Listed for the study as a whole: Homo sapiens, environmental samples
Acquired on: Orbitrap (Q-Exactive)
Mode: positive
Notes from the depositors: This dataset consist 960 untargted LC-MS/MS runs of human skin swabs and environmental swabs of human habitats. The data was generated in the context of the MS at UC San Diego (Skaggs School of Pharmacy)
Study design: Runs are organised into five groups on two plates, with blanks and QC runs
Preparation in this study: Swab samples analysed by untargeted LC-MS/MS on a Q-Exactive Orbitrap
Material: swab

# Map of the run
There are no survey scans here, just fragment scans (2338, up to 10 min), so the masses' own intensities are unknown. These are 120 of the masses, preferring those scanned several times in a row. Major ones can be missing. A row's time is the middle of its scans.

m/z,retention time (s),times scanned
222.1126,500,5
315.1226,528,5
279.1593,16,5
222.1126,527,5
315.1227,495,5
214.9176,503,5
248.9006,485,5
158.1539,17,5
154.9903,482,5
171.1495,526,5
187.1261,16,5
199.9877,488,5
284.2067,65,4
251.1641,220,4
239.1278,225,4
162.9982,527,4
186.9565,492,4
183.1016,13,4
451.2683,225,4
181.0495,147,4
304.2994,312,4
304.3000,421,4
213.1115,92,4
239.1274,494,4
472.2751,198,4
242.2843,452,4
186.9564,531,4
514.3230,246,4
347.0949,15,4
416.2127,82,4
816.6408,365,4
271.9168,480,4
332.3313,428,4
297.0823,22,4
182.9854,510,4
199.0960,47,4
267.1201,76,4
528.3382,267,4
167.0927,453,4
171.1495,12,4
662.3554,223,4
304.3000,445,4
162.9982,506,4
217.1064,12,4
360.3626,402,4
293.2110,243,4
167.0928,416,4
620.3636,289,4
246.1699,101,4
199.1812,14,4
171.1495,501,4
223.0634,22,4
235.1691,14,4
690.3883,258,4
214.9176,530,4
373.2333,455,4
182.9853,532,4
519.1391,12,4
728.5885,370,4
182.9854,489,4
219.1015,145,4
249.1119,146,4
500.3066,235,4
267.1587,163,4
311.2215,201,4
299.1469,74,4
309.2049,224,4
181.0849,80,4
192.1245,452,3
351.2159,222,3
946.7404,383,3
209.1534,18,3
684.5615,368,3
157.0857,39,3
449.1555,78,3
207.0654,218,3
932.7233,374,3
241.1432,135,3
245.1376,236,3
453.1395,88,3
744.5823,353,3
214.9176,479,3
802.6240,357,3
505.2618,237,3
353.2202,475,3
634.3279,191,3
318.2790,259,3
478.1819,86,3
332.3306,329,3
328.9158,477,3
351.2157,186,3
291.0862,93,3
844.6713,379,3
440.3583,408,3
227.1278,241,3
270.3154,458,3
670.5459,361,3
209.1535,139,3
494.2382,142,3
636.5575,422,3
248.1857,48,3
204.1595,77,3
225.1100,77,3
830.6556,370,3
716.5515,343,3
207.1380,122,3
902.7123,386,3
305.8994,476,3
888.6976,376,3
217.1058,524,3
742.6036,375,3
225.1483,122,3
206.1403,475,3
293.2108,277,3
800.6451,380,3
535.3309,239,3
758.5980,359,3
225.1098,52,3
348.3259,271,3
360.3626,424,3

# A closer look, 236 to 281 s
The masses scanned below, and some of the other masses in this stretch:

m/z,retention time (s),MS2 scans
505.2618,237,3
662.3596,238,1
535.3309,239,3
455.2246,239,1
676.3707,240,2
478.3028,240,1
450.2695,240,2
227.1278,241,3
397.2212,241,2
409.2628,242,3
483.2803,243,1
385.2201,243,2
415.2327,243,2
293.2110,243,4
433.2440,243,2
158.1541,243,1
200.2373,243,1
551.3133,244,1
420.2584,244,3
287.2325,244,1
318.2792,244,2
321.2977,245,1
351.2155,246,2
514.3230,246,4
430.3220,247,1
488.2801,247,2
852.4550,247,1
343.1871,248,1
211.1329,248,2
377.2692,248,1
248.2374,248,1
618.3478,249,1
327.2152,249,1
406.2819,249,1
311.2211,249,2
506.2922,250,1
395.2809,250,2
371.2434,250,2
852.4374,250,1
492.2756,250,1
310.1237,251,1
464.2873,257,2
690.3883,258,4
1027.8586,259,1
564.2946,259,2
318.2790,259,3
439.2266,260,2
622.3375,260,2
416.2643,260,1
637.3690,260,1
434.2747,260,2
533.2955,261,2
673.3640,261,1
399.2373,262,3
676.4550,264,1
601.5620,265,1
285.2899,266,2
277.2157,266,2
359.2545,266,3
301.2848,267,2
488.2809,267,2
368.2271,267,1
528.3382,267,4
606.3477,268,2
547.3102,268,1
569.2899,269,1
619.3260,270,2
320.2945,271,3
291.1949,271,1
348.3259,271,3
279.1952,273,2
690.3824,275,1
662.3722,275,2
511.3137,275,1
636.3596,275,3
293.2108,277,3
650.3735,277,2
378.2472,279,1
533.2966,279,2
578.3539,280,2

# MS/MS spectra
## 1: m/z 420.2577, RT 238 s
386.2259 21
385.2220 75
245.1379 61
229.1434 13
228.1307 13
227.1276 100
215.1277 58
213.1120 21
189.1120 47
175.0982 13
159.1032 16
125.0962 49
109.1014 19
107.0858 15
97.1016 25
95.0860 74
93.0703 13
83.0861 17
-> Best ion formula, uncertain: C20H38NO8+.
Assigned peaks:
385.2220 = C20H33O7+ (H2O + NH3 lost)
245.1379 = C12H21O5+
229.1434 = C12H21O4+
227.1276 = C12H19O4+
215.1277 = C11H19O4+
213.1120 = C11H17O4+
189.1120 = C9H17O4+
125.0962 = C8H13O+
109.1014 = C8H13+
107.0858 = C8H11+
97.1016 = C7H13+
95.0860 = C7H11+
93.0703 = C7H9+
83.0861 = C6H11+

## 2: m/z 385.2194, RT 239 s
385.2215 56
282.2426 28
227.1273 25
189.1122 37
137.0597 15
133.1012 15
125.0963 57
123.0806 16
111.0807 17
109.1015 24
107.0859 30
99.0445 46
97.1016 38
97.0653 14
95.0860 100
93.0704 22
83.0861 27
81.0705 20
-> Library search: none. Candidate ion formulas, none certain: C18H34NaO7+, score 0.17. Low-mass fragments fit 125.0963 C8H13O+, 123.0806 C8H11O+, 111.0807 C7H11O+, 109.1015 C8H13+, 107.0859 C8H11+, 99.0445 C5H7O2+, 97.1016 C7H13+, 97.0653 C6H9O+, 95.0860 C7H11+, 93.0704 C7H9+, 83.0861 C6H11+, 81.0705 C6H9+.

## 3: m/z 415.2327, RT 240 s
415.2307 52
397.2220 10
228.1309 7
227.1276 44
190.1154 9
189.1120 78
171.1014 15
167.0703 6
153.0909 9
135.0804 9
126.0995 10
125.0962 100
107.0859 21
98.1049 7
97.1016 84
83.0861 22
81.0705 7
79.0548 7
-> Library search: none. Candidate ion formulas, none certain: C21H35O8+, score 0.85. Under C21H35O8+: fragment formulas: 397.2220 C21H33O7+, 227.1276 C12H19O4+, 189.1120 C9H17O4+, 171.1014 C9H15O3+, 167.0703 C9H11O3+, 153.0909 C9H13O2+, 135.0804 C9H11O+, 125.0962 C8H13O+, 107.0859 C8H11+, 97.1016 C7H13+, 83.0861 C6H11+, 81.0705 C6H9+, 79.0548 C6H7+. Mass differences fit H2O to 397.2220.

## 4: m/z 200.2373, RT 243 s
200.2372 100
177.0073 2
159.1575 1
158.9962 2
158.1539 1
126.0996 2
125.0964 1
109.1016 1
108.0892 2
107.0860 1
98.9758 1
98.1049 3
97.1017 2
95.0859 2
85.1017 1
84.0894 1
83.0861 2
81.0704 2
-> Best ion formula, uncertain: C13H30N+. May be an in-source fragment.

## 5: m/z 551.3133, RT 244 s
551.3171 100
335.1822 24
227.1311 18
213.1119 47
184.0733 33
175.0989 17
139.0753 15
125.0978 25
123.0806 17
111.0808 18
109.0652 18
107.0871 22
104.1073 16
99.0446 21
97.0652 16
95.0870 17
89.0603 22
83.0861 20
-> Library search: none. No formula scored well. Low-mass fragments fit 123.0806 C8H11O+, 111.0808 C7H11O+, 109.0652 C7H9O+, 104.1073 C5H14NO+, 99.0446 C5H7O2+, 97.0652 C6H9O+, 89.0603 C4H9O2+, 83.0861 C6H11+. Commonly read as 104.1073 (choline), 89.0603 (polyethylene glycol unit), though other structures fit.

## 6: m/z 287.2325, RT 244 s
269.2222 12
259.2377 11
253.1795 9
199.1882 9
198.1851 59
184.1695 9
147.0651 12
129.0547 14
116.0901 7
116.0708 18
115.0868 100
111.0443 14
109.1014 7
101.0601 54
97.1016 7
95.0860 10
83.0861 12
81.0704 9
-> Ion C15H31N2O3+, likely [M+H]+ of C15H30N2O3; structure open.
Assigned peaks:
269.2222 = C15H29N2O2+ (H2O lost)
259.2377 = C14H31N2O2+ (CO lost)
198.1851 = C12H24NO+ (C3H7NO2 lost)
184.1695 = C11H22NO+
129.0547 = C6H9O3+
116.0708 = C5H10NO2+
115.0868 = C5H11N2O+
111.0443 = C6H7O2+
109.1014 = C8H13+
101.0601 = C5H9O2+
97.1016 = C7H13+
95.0860 = C7H11+
83.0861 = C6H11+
81.0704 = C6H9+

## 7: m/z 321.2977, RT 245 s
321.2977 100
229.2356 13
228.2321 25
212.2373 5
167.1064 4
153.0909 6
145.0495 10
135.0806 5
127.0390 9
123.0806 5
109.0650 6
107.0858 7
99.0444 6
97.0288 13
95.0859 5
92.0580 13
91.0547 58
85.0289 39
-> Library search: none. No formula scored well. Low-mass fragments fit 109.0650 C7H9O+, 107.0858 C8H11+, 99.0444 C5H7O2+, 97.0288 C5H5O2+, 95.0859 C7H11+, 91.0547 C7H7+, 85.0289 C4H5O2+. Commonly read as 91.0547 (benzyl or tropylium), though other structures fit.

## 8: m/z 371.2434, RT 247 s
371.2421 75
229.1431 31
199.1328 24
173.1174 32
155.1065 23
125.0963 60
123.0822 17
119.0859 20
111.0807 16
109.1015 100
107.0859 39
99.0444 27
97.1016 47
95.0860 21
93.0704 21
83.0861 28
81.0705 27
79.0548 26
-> Best ion formula, uncertain: C20H35O6+. This scan alone may not settle the call.
Assigned peaks:
371.2421 = C20H35O6+ precursor
229.1431 = C12H21O4+
199.1328 = C11H19O3+
173.1174 = C9H17O3+
155.1065 = C9H15O2+
125.0963 = C8H13O+
119.0859 = C9H11+
111.0807 = C7H11O+
109.1015 = C8H13+
107.0859 = C8H11+
99.0444 = C5H7O2+
97.1016 = C7H13+
95.0860 = C7H11+
93.0704 = C7H9+
83.0861 = C6H11+
81.0705 = C6H9+
79.0548 = C6H7+

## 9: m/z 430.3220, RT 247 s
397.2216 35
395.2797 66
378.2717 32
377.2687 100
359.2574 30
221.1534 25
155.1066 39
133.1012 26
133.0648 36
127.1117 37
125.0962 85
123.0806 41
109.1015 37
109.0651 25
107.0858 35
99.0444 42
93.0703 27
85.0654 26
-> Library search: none. No formula scored well. Low-mass fragments fit 125.0962 C8H13O+, 123.0806 C8H11O+, 109.1015 C8H13+, 109.0651 C7H9O+, 107.0858 C8H11+, 99.0444 C5H7O2+, 93.0703 C7H9+, 85.0654 C5H9O+.

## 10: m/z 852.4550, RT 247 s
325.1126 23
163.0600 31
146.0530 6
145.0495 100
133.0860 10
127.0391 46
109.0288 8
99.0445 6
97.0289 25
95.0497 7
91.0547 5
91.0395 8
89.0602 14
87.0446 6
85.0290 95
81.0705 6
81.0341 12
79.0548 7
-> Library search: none. No formula scored well. Low-mass fragments fit 127.0391 C6H7O3+, 109.0288 C6H5O2+, 99.0445 C5H7O2+, 97.0289 C5H5O2+, 95.0497 C6H7O+, 91.0547 C7H7+, 91.0395 C3H7O3+, 89.0602 C4H9O2+, 87.0446 C4H7O2+, 85.0290 C4H5O2+, 81.0705 C6H9+, 81.0341 C5H5O+, 79.0548 C6H7+.

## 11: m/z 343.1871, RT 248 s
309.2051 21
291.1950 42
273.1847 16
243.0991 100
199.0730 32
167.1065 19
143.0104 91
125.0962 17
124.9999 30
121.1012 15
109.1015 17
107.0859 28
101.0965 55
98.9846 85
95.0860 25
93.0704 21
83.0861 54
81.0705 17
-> Ion C14H32O7P+, likely [M+H]+ of C14H31O7P; structure open. This ion alone may not settle the call.
Assigned peaks:
243.0991 = C8H20O6P+
199.0730 = C6H16O5P+
167.1065 = C10H15O2+
143.0104 = C2H8O5P+
125.0962 = C8H13O+
124.9999 = C2H6O4P+
121.1012 = C9H13+
109.1015 = C8H13+
107.0859 = C8H11+
101.0965 = C6H13O+
98.9846 = H4O4P+
95.0860 = C7H11+
93.0704 = C7H9+
83.0861 = C6H11+
81.0705 = C6H9+

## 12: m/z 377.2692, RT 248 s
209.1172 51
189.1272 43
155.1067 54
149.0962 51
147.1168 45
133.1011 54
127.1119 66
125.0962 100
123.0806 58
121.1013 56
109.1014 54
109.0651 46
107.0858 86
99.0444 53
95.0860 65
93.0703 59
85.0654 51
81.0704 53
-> Best ion formula, uncertain: C23H37O4+. This scan alone may not settle the call.
Assigned peaks:
209.1172 = C12H17O3+
189.1272 = C13H17O+
155.1067 = C9H15O2+
149.0962 = C10H13O+
147.1168 = C11H15+
127.1119 = C8H15O+
125.0962 = C8H13O+
123.0806 = C8H11O+
121.1013 = C9H13+
109.1014 = C8H13+
109.0651 = C7H9O+
107.0858 = C8H11+
99.0444 = C5H7O2+
95.0860 = C7H11+
93.0703 = C7H9+
85.0654 = C5H9O+
81.0704 = C6H9+

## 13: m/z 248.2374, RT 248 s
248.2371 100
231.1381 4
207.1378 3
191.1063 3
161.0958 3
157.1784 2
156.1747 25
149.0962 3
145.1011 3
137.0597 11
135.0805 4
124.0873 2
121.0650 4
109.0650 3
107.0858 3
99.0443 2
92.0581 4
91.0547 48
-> Tentatively Benzyl-dimethyl-octylammonium, CCCCCCCC[N+](C)(C)Cc1ccccc1 (C17H30N, [M]+). This scan alone may not settle the call.
Ranked candidates for C17H30N [M]+:
Benzyl-dimethyl-octylammonium, CCCCCCCC[N+](C)(C)Cc1ccccc1, p=0.59
something else, p=0.41
Assigned peaks:
248.2371 = C17H30N+ precursor
156.1747 = C10H22N+ (C7H8 lost)
107.0858 = C8H11+
91.0547 = C7H7+

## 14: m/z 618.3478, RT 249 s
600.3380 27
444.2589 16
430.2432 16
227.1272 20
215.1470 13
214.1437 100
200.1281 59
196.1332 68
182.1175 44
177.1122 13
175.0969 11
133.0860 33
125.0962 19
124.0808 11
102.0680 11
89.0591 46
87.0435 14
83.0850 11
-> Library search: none. Candidate ion formulas, none certain: C30H52NO12+, score 0.89. The first would be C30H51NO12 as [M+H]+. Under C30H52NO12+: fragments: 600.3380 C30H50NO11+, 444.2589 C22H38NO8+, 430.2432 C21H36NO8+, 227.1272 C12H19O4+, 214.1437 C11H20NO3+, 200.1281 C10H18NO3+, 196.1332 C11H18NO2+, 182.1175 C10H16NO2+, 177.1122 C8H17O4+, 175.0969 C8H15O4+, 125.0962 C8H13O+, 89.0591 C4H9O2+, 87.0435 C4H7O2+, 83.0850 C6H11+. Mass differences fit H2O to 600.3380.

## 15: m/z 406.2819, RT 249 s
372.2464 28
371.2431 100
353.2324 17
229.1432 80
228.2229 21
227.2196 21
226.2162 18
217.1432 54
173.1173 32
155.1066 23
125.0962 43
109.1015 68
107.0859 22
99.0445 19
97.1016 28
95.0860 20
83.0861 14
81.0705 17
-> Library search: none. No formula scored well. Low-mass fragments fit 125.0962 C8H13O+, 109.1015 C8H13+, 107.0859 C8H11+, 99.0445 C5H7O2+, 97.1016 C7H13+, 95.0860 C7H11+, 83.0861 C6H11+, 81.0705 C6H9+.

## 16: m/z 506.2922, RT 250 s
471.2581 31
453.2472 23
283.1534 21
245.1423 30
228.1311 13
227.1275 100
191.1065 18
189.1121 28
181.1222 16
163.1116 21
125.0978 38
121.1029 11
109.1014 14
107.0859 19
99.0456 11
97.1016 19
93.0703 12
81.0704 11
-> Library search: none. No formula scored well. Low-mass fragments fit 109.1014 C8H13+, 107.0859 C8H11+, 97.1016 C7H13+, 93.0703 C7H9+, 81.0704 C6H9+.

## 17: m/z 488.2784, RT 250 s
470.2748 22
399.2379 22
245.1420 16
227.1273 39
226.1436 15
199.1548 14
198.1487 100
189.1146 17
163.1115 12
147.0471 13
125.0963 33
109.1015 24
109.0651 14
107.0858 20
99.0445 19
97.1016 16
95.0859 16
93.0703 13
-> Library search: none. Candidate ion formulas, none certain: C23H42N3O6S+, score 0.31. Low-mass fragments fit 125.0963 C8H13O+, 109.1015 C8H13+, 109.0651 C7H9O+, 107.0858 C8H11+, 99.0445 C5H7O2+, 97.1016 C7H13+, 95.0859 C7H11+, 93.0703 C7H9+.

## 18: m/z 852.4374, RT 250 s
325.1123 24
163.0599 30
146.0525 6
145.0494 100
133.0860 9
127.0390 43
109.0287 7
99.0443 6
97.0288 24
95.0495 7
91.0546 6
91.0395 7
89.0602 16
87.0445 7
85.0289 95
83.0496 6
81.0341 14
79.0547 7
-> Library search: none. No formula scored well. Low-mass fragments fit 127.0390 C6H7O3+, 109.0287 C6H5O2+, 99.0443 C5H7O2+, 97.0288 C5H5O2+, 95.0495 C6H7O+, 91.0546 C7H7+, 91.0395 C3H7O3+, 89.0602 C4H9O2+, 87.0445 C4H7O2+, 85.0289 C4H5O2+, 83.0496 C5H7O+, 81.0341 C5H5O+, 79.0547 C6H7+. Commonly read as 89.0602 (polyethylene glycol unit), though other structures fit.

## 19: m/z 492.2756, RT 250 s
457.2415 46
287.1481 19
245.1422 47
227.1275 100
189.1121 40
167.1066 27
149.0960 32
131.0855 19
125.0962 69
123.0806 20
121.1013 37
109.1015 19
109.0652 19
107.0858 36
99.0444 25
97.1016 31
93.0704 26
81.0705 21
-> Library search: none. No formula scored well. Low-mass fragments fit 131.0855 C10H11+, 125.0962 C8H13O+, 123.0806 C8H11O+, 121.1013 C9H13+, 109.1015 C8H13+, 109.0652 C7H9O+, 107.0858 C8H11+, 99.0444 C5H7O2+, 97.1016 C7H13+, 93.0704 C7H9+, 81.0705 C6H9+.

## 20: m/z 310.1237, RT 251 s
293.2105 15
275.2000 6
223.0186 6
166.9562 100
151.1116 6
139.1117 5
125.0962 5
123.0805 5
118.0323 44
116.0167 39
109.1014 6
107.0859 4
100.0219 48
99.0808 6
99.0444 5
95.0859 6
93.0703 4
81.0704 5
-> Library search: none. No formula scored well. Low-mass fragments fit 109.1014 C8H13+, 99.0808 C6H11O+, 95.0859 C7H11+.

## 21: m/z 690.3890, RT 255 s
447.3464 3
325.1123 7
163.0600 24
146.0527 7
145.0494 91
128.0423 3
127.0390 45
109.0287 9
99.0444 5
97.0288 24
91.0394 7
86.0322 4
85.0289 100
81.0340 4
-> Tentatively CCCCCCCCCCCCOC1OC(CO)C(OC2OC(CO)C(OC3OC(CO)C(O)C(O)C3O)C(O)C2O)C(O)C1O or a related isomer (C30H56O16, [M+NH4]+).
Ranked candidates for C30H56O16 [M+NH4]+:
CCCCCCCCCCCCOC1OC(CO)C(OC2OC(CO)C(OC3OC(CO)C(O)C(O)C3O)C(O)C2O)C(O)C1O, p=0.20
CCCCCCCCCCCCOC1OC(CO)C(O)C(OC2OC(CO)C(O)C(OC3OC(CO)C(O)C(O)C3O)C2O)C1O, p=0.06
something else, p=0.74
Assigned peaks:
325.1123 = C12H21O10+
163.0600 = C6H11O5+
145.0494 = C6H9O4+
127.0390 = C6H7O3+
109.0287 = C6H5O2+
99.0444 = C5H7O2+
97.0288 = C5H5O2+
91.0394 = C3H7O3+
85.0289 = C4H5O2+

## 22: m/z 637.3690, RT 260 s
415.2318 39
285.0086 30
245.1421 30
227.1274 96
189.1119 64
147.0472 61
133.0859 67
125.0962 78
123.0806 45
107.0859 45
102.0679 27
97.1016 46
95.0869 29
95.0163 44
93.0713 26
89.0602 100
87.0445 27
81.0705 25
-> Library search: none. No formula scored well. Low-mass fragments fit 125.0962 C8H13O+, 123.0806 C8H11O+, 107.0859 C8H11+, 97.1016 C7H13+, 89.0602 C4H9O2+, 87.0445 C4H7O2+, 81.0705 C6H9+. Commonly read as 89.0602 (polyethylene glycol unit), though other structures fit.

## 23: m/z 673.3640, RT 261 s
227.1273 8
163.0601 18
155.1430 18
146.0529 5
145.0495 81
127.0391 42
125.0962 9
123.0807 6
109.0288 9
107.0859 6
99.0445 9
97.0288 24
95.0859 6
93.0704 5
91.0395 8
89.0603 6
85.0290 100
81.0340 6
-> Comes out with scan 21, and together they fit one molecule, C30H56O16, as [M+NH4]+ there and [M+H]+ here. So this ion is probably C30H57O16+.
Assigned peaks:
227.1273 = C12H19O4+
163.0601 = C6H11O5+
155.1430 = C10H19O+
145.0495 = C6H9O4+
127.0391 = C6H7O3+
125.0962 = C8H13O+
123.0807 = C8H11O+
109.0288 = C6H5O2+
107.0859 = C8H11+
99.0445 = C5H7O2+
97.0288 = C5H5O2+
95.0859 = C7H11+
93.0704 = C7H9+
91.0395 = C3H7O3+
89.0603 = C4H9O2+
85.0290 = C4H5O2+
81.0340 = C5H5O+

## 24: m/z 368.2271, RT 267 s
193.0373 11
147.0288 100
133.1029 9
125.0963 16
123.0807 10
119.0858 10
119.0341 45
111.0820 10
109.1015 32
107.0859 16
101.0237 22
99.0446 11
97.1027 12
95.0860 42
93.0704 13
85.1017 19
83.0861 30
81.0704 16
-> Ion C16H34NO8+, likely [M+NH4]+ of C16H30O8; structure open.
Assigned peaks:
147.0288 = C5H7O5+
125.0963 = C8H13O+
123.0807 = C8H11O+
119.0858 = C9H11+
119.0341 = C4H7O4+
109.1015 = C8H13+
107.0859 = C8H11+
101.0237 = C4H5O3+
99.0446 = C5H7O2+
95.0860 = C7H11+
93.0704 = C7H9+
85.1017 = C6H13+
83.0861 = C6H11+
81.0704 = C6H9+

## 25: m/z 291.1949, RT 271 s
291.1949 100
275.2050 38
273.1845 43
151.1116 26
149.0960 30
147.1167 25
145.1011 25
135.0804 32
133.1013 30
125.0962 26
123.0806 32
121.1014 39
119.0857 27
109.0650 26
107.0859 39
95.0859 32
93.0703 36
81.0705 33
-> Level 3: related to the [M+H]+ ion of 1,7,7-Trimethyl-1,2,3,3a,5a,6,7,8-Octahydrocyclopenta[c]pentalene-4-Carboxylic Acid, CC1CCC2C(C(=O)O)=CC3CC(C)(C)CC132, with +C3H4O (+56.0262 Da). That gives C18H26O3 ([M+H]+). The formula is firmer than the structure.
Assigned peaks:
291.1949 = C18H27O3+ precursor
273.1845 = C18H25O2+ (H2O lost)
151.1116 = C10H15O+
149.0960 = C10H13O+
147.1167 = C11H15+
145.1011 = C11H13+
135.0804 = C9H11O+
125.0962 = C8H13O+
123.0806 = C8H11O+
121.1014 = C9H13+
119.0857 = C9H11+
107.0859 = C8H11+
95.0859 = C7H11+
93.0703 = C7H9+
81.0705 = C6H9+

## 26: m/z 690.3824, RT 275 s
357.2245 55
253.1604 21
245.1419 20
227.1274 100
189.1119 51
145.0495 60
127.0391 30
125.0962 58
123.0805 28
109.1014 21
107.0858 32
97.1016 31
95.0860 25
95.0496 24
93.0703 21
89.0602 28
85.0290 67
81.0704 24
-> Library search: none. No formula scored well. Low-mass fragments fit 127.0391 C6H7O3+, 125.0962 C8H13O+, 123.0805 C8H11O+, 109.1014 C8H13+, 107.0858 C8H11+, 97.1016 C7H13+, 95.0860 C7H11+, 95.0496 C6H7O+, 93.0703 C7H9+, 89.0602 C4H9O2+, 85.0290 C4H5O2+, 81.0704 C6H9+. Commonly read as 89.0602 (polyethylene glycol unit), though other structures fit.

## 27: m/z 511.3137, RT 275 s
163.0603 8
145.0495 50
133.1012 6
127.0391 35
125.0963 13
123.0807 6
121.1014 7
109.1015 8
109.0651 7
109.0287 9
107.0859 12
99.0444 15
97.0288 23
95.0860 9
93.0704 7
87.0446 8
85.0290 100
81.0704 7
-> Ion C24H47O11+, likely [M+H]+ of C24H46O11; structure open.
Assigned peaks:
163.0603 = C6H11O5+
145.0495 = C6H9O4+
127.0391 = C6H7O3+
125.0963 = C8H13O+
123.0807 = C8H11O+
121.1014 = C9H13+
109.1015 = C8H13+
109.0651 = C7H9O+
109.0287 = C6H5O2+
107.0859 = C8H11+
99.0444 = C5H7O2+
97.0288 = C5H5O2+
95.0860 = C7H11+
93.0704 = C7H9+
87.0446 = C4H7O2+
85.0290 = C4H5O2+
81.0704 = C6H9+

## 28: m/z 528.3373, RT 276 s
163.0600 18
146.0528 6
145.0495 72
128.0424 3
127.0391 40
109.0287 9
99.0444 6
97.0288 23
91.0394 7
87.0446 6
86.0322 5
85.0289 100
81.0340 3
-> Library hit: C1(O)C(OC2C(CO)OC(OCCCCCCCCCCCC)C(O)C2O)OC(CO)C(O)C1O; C24H46O11; [M+NH4]+. Chain isomers are possible.
Assigned peaks:
163.0600 = C6H11O5+
145.0495 = C6H9O4+
127.0391 = C6H7O3+
109.0287 = C6H5O2+
99.0444 = C5H7O2+
97.0288 = C5H5O2+
91.0394 = C3H7O3+
85.0289 = C4H5O2+

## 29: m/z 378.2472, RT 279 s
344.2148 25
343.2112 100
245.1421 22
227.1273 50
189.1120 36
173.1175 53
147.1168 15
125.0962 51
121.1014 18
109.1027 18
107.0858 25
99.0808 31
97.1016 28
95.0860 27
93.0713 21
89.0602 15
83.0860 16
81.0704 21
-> Ion formula C18H36NO7+; adduct and structure open.
Assigned peaks:
343.2112 = C18H31O6+ (H2O + NH3 lost)
245.1421 = C15H19NO2+•
189.1120 = C9H17O4+
173.1175 = C9H17O3+
147.1168 = C11H15+
125.0962 = C8H13O+
121.1014 = C9H13+
107.0858 = C8H11+
99.0808 = C6H11O+
97.1016 = C7H13+
95.0860 = C7H11+
89.0602 = C4H9O2+
83.0860 = C6H11+
81.0704 = C6H9+

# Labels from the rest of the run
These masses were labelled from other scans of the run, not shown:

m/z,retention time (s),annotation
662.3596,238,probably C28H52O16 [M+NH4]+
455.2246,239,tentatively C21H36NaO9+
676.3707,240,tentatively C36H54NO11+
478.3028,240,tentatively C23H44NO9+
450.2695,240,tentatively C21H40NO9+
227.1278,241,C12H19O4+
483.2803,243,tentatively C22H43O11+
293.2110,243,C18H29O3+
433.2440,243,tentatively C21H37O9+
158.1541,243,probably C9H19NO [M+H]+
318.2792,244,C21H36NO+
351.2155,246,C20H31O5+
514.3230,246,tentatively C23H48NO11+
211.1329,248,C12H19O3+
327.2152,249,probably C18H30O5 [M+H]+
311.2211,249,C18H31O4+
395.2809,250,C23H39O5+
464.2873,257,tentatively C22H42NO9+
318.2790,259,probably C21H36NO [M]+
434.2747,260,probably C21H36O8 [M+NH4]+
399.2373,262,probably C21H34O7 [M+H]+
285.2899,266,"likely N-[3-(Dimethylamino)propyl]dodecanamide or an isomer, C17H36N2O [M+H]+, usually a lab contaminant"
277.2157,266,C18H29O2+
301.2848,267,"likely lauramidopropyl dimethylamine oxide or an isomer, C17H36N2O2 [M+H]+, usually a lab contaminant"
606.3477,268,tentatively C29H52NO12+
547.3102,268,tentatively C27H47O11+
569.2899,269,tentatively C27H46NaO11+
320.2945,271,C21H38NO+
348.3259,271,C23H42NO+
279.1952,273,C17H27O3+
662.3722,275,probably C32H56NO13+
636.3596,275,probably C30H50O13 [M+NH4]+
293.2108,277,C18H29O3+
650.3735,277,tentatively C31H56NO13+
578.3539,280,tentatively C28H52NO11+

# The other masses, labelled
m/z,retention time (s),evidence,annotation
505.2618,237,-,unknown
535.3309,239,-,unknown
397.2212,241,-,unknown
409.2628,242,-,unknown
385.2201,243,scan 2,unknown
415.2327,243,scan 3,unknown
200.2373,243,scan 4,tentatively C13H30N+
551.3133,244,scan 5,unknown
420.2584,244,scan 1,tentatively C20H38NO8+
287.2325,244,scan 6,probably C15H30N2O3 [M+H]+
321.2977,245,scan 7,unknown
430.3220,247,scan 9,unknown
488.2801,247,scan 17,unknown
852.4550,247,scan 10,unknown
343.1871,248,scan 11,probably C14H31O7P [M+H]+
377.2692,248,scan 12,tentatively C23H37O4+
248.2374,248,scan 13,"tentatively Benzyl-dimethyl-octylammonium, C17H30N [M]+, usually a lab contaminant"
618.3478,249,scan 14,unknown
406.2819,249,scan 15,unknown
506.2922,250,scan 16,unknown
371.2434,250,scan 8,tentatively C20H35O6+
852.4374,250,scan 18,unknown
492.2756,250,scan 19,unknown
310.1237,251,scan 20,unknown
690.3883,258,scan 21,"tentatively CCCCCCCCCCCCOC1OC(CO)C(OC2OC(CO)C(OC3OC(CO)C(O)C(O)C3O)C(O)C2O)C(O)C1O or an isomer, C30H56O16 [M+NH4]+, usually a lab contaminant"
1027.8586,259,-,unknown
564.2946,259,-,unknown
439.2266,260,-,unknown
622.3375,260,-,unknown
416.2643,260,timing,probably [M+NH4]+ of the molecule that gives 399.2373 (C21H34O7)
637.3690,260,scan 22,unknown
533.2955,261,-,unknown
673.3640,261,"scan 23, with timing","probably [M+H]+ of the molecule that gives 690.3883 (C30H56O16), usually a lab contaminant"
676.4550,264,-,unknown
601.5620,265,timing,"probably [2M+H]+ of the molecule that gives 301.2848 (likely lauramidopropyl dimethylamine oxide or an isomer), usually a lab contaminant"
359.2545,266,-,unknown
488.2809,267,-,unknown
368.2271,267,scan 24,probably C16H30O8 [M+NH4]+
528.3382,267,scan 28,"putatively CCCCCCCCCCCCOC1OC(CO)C(OC2OC(CO)C(O)C(O)C2O)C(O)C1O or an isomer, C24H46O11 [M+NH4]+, usually a lab contaminant"
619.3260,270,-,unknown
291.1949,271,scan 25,probably C18H26O3 [M+H]+
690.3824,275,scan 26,unknown
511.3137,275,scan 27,probably C24H46O11 [M+H]+
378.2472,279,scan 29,C18H36NO7+
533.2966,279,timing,probably [M+Na]+ of the molecule that gives 511.3137 (C24H46O11)

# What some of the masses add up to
- At 258 s, 2 masses probably come from one molecule, tentatively CCCCCCCCCCCCOC1OC(CO)C(OC2OC(CO)C(OC3OC(CO)C(O)C(O)C3O)C(O)C2O)C(O)C1O or an isomer (C30H56O16), usually a lab contaminant: 690.3883 [M+NH4]+ and 673.3640 [M+H]+.
- At 262 s, 2 masses probably come from one molecule, C21H34O7: 399.2373 [M+H]+ and 416.2643 [M+NH4]+.
- At 267 s, 2 masses probably come from one molecule, likely lauramidopropyl dimethylamine oxide or an isomer (C17H36N2O2), usually a lab contaminant: 301.2848 [M+H]+ and 601.5620 [2M+H]+.
- At 275 s, 2 masses probably come from one molecule, C24H46O11: 511.3137 [M+H]+ and 533.2966 [M+Na]+.